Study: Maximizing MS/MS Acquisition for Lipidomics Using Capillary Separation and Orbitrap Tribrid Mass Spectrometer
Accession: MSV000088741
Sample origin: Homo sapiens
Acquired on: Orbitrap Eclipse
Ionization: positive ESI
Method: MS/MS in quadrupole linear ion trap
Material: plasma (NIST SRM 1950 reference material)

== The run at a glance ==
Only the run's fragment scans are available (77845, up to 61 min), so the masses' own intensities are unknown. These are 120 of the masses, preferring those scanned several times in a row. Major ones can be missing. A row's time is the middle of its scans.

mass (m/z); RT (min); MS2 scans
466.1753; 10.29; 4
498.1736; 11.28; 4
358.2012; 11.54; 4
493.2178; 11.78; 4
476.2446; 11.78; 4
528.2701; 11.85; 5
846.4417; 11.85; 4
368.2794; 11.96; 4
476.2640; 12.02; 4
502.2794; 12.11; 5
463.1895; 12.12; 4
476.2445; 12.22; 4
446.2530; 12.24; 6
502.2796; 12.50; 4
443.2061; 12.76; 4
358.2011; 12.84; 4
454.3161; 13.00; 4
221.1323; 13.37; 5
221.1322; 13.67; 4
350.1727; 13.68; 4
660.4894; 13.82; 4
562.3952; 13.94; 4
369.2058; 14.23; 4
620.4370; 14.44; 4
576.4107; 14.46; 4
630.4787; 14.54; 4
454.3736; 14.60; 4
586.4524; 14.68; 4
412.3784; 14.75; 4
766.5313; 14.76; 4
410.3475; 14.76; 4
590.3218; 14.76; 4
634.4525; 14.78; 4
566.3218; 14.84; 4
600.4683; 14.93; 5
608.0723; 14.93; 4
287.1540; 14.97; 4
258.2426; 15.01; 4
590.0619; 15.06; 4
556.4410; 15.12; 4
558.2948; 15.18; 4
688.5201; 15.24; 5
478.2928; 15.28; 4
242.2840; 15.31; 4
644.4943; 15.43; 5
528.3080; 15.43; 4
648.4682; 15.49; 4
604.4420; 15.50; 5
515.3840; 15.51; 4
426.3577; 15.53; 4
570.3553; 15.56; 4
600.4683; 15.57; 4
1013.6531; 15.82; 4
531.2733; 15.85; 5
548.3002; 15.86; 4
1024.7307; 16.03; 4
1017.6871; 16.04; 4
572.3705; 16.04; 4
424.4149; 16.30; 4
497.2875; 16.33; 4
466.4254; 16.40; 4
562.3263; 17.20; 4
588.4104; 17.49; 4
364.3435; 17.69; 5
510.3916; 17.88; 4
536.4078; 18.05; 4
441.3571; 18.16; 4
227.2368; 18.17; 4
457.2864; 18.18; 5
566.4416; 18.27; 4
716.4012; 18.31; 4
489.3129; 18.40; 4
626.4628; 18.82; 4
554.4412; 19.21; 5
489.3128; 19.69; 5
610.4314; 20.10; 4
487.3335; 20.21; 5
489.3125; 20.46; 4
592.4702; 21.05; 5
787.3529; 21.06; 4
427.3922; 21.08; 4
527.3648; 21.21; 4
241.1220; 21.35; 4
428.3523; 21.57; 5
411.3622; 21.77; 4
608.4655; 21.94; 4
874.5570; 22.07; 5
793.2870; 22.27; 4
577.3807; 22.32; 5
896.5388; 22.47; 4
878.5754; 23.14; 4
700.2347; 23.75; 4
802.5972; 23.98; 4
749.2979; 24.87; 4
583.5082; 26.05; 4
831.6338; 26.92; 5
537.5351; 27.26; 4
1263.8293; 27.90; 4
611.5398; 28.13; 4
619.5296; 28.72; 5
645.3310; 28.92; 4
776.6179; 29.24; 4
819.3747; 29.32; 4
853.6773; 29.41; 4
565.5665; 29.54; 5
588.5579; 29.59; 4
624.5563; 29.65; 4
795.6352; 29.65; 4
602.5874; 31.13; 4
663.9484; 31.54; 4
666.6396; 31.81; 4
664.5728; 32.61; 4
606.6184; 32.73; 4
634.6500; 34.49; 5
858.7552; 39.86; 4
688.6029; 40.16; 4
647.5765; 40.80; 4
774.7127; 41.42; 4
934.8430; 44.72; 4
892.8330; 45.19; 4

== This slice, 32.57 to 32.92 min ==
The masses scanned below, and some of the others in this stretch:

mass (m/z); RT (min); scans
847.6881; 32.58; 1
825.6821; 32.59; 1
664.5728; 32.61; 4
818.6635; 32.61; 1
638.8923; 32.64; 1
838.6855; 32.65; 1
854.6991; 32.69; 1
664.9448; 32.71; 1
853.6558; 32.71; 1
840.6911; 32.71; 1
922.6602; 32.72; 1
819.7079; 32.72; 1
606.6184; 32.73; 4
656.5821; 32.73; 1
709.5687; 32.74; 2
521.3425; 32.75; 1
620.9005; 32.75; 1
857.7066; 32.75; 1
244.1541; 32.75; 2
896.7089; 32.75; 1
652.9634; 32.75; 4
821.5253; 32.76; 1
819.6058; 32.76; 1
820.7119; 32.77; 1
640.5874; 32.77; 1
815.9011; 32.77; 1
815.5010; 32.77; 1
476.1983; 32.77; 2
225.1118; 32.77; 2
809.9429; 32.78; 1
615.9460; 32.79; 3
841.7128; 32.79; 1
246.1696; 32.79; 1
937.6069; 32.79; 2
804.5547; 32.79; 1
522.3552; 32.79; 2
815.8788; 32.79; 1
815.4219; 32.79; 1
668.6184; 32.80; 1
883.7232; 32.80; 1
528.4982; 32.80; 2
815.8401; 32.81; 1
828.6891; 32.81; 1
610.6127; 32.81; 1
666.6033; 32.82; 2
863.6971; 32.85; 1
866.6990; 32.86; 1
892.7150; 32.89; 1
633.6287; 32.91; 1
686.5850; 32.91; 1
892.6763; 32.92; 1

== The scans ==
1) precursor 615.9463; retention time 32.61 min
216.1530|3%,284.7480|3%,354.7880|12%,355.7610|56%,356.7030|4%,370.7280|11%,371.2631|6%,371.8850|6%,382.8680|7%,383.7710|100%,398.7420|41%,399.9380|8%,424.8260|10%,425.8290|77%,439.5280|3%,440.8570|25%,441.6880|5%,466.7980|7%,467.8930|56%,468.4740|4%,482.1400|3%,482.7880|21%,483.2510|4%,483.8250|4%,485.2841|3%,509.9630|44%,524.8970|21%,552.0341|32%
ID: Likely inorganic or metal-containing ion. Estimated probability 0.65.

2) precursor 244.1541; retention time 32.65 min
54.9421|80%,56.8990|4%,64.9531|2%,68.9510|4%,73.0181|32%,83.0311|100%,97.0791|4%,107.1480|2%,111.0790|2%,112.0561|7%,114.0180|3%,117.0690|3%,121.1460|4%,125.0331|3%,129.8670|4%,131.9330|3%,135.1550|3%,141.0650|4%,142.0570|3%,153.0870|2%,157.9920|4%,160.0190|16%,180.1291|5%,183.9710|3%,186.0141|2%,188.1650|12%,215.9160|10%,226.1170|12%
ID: Best ion formula, uncertain: C12H22NO4+. A better scan would help confirm this. Some main peaks are unassigned, so the spectrum may be mixed.

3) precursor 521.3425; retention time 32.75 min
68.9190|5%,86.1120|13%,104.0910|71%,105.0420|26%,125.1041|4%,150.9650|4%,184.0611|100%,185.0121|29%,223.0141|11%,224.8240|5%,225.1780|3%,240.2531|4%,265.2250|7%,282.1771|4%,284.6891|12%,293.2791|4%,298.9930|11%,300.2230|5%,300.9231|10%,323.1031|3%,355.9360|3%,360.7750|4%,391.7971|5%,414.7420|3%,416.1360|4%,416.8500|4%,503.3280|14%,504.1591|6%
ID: Best ion formula, uncertain: C26H51NO7P+. The selected precursor is its M+1 isotope peak.

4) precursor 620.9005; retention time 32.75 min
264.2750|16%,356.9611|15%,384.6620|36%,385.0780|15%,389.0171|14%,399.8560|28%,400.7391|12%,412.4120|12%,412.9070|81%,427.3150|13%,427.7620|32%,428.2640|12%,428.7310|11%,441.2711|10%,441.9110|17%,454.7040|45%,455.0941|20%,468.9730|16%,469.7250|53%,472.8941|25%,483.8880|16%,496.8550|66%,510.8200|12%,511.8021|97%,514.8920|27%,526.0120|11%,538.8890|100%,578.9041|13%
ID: Likely inorganic or metal-containing ion. Estimated probability 0.65.

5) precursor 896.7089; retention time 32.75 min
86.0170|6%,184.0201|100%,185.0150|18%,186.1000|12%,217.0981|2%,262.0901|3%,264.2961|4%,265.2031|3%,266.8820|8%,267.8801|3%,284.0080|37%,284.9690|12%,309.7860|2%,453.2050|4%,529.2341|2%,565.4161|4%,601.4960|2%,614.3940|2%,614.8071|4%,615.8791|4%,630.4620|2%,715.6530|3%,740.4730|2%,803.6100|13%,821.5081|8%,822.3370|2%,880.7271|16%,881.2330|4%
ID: Best ion formula, uncertain: C52H99NO8P+. A better scan would help confirm this.

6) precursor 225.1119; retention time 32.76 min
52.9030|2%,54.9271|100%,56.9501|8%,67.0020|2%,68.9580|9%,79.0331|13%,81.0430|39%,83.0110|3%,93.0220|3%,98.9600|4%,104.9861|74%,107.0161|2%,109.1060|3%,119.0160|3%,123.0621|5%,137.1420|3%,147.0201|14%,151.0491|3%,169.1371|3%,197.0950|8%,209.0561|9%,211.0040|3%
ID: The ion is C12H17O4+. A better scan would help confirm this.

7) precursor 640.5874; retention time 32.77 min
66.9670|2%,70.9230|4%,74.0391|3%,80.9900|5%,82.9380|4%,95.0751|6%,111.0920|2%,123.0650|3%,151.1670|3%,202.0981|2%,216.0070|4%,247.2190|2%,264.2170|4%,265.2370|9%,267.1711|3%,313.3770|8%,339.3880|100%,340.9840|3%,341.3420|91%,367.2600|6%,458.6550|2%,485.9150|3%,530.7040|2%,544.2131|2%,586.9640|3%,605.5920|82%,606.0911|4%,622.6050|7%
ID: Best ion formula, uncertain: C39H78NO5+.

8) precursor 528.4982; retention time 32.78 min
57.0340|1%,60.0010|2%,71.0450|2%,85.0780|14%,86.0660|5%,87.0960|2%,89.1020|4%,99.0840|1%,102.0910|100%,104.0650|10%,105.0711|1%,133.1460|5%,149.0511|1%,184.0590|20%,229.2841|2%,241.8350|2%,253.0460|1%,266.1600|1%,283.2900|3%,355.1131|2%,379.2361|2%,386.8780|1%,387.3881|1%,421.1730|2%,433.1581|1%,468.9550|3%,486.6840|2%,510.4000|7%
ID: Best ion formula, uncertain: C32H66NO4+. Estimated probability 0.79.
Peak assignments: 102.0910 = C5H12NO+

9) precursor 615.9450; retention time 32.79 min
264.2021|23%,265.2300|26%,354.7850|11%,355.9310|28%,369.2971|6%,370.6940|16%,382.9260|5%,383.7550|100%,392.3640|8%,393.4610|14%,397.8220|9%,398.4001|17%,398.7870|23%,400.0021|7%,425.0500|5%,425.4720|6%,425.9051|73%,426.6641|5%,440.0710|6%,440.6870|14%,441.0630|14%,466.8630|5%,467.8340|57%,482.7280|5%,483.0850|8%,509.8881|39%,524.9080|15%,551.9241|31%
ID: Likely inorganic or metal-containing ion. Estimated probability 0.65.

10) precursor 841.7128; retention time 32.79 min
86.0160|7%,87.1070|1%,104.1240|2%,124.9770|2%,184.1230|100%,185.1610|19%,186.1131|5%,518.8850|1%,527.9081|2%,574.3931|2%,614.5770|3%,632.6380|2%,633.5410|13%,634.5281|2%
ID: Best ion formula, uncertain: C49H98N2O6P+. A better scan would help confirm this.

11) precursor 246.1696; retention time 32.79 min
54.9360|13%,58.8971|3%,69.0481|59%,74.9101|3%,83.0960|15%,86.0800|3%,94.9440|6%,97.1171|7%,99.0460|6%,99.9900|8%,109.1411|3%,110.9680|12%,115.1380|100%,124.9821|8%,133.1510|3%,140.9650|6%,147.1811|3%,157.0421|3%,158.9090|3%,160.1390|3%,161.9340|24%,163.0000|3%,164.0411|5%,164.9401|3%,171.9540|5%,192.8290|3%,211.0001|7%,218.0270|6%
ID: Best ion formula, uncertain: C12H24NO4+. A better scan would help confirm this. Some main peaks are unassigned, so the spectrum may be mixed.

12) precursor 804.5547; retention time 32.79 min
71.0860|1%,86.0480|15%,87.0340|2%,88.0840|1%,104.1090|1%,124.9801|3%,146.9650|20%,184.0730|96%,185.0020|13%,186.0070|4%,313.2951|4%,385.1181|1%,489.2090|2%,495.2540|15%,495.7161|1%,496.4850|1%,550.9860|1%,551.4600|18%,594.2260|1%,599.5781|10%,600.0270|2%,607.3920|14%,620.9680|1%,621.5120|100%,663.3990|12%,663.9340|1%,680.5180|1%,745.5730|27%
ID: Level 3: PC 38:7 | C46H78NO8P | [M+H]+. Only the total of carbons and double bonds is known.
Peak assignments: 184.0730 = C5H15NO4P+; 663.3990 = C37H60O8P+ (C9H19N lost)

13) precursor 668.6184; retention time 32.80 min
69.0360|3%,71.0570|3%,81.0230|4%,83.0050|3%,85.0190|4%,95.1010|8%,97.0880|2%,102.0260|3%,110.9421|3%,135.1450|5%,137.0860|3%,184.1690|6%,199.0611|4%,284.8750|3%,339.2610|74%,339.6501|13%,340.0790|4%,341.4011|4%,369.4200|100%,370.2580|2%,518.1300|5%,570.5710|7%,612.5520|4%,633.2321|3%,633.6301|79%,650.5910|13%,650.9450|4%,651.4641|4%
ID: Best ion formula, uncertain: C41H82NO5+. Some main peaks are unassigned, so the spectrum may be mixed.

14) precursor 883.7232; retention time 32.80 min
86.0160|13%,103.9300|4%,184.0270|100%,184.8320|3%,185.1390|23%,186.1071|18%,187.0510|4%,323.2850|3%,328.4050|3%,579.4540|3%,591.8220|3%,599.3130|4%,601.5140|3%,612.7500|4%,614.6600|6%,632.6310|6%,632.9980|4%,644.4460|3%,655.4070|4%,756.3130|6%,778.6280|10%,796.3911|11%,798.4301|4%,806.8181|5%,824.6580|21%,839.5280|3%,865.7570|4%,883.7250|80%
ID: Best ion formula, uncertain: C51H100N2O7P+. Another ion of the same compound would help confirm this. Estimated probability 0.52.
Peak assignments: 614.6600 = C43H84N+; 632.6310 = C42H82NO2+; 883.7250 = C51H100N2O7P+ (precursor)

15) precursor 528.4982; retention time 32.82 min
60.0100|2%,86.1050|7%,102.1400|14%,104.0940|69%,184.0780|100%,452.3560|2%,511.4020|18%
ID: Best ion formula, uncertain: C32H66NO4+. A better scan would help confirm this. Some main peaks are unassigned, so the spectrum may be mixed.

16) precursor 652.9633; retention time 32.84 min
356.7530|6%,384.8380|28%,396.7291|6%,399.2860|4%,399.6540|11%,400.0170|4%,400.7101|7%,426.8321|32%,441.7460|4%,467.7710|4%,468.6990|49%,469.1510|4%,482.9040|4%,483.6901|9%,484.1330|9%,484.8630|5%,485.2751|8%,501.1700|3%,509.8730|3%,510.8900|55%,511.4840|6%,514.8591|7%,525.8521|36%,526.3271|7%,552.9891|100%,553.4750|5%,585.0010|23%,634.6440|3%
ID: Likely inorganic or metal-containing ion. Estimated probability 0.65.

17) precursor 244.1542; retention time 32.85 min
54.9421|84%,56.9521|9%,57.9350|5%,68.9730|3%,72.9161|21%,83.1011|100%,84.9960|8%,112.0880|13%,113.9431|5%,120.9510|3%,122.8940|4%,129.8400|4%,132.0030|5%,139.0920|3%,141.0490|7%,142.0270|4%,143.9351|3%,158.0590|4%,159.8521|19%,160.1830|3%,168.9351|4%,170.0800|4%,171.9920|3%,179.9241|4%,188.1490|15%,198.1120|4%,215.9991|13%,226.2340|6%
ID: Best ion formula, uncertain: C12H22NO4+. Some main peaks are unassigned, so the spectrum may be mixed.

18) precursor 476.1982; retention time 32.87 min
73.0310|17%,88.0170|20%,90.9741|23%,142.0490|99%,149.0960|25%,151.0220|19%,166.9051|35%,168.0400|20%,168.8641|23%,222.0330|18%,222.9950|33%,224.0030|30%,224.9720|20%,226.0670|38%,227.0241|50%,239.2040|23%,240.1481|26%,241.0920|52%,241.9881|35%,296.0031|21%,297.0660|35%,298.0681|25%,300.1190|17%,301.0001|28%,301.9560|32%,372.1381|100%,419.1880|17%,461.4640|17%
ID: No confident match or formula.

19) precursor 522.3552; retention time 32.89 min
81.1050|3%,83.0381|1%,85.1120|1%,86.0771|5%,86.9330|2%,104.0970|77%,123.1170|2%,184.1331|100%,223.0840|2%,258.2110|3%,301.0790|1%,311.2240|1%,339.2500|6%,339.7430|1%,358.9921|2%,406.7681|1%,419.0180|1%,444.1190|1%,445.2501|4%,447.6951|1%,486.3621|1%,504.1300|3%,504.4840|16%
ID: Best ion formula, uncertain: C26H53NO7P+. A better scan would help confirm this. Estimated probability 0.73.
Peak assignments: 184.1331 = C10H18NO2+

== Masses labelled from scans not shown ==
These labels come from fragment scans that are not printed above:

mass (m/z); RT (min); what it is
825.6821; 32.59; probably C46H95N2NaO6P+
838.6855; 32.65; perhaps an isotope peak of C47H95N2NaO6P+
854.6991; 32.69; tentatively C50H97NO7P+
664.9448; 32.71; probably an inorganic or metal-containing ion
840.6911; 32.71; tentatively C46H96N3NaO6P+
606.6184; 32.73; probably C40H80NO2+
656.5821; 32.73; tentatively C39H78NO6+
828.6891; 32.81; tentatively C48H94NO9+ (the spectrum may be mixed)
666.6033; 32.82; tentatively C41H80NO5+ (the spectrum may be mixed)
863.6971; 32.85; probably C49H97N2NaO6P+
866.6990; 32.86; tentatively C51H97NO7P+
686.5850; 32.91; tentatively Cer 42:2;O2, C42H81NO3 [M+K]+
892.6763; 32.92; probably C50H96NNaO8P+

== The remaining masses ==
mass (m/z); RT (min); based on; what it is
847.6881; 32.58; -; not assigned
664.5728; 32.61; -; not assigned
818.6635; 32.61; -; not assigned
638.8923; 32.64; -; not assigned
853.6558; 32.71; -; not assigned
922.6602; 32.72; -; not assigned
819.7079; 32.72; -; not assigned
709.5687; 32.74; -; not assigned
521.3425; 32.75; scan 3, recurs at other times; perhaps an isotope peak of C26H51NO7P+ (perhaps background, or a peak's tail)
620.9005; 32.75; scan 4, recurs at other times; probably an inorganic or metal-containing ion (perhaps background, or a peak's tail)
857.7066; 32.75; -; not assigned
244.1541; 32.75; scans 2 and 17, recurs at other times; tentatively C12H22NO4+ (the spectrum may be mixed) (perhaps background, or a peak's tail)
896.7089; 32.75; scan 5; tentatively C52H99NO8P+
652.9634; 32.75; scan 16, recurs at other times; probably an inorganic or metal-containing ion (perhaps background, or a peak's tail)
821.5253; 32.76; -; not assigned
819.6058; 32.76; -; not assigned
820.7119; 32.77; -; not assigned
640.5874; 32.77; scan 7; tentatively C39H78NO5+
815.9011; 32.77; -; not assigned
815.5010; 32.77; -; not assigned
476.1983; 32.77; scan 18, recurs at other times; not assigned (perhaps background, or a peak's tail)
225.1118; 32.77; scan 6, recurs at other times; probably C12H17O4+ (perhaps background, or a peak's tail)
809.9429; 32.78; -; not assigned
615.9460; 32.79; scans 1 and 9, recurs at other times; probably an inorganic or metal-containing ion (perhaps background, or a peak's tail)
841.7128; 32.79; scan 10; tentatively C49H98N2O6P+
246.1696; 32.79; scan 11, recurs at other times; tentatively C12H24NO4+ (the spectrum may be mixed) (perhaps background, or a peak's tail)
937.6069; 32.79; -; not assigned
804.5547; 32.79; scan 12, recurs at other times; PC 38:7, C46H78NO8P [M+H]+ (perhaps background, or a peak's tail)
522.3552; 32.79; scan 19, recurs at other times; tentatively C26H53NO7P+ (perhaps background, or a peak's tail)
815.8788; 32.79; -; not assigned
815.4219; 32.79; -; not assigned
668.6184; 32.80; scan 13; tentatively C41H82NO5+ (the spectrum may be mixed)
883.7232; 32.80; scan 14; tentatively C51H100N2O7P+
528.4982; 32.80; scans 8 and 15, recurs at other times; tentatively C32H66NO4+ (perhaps background, or a peak's tail)
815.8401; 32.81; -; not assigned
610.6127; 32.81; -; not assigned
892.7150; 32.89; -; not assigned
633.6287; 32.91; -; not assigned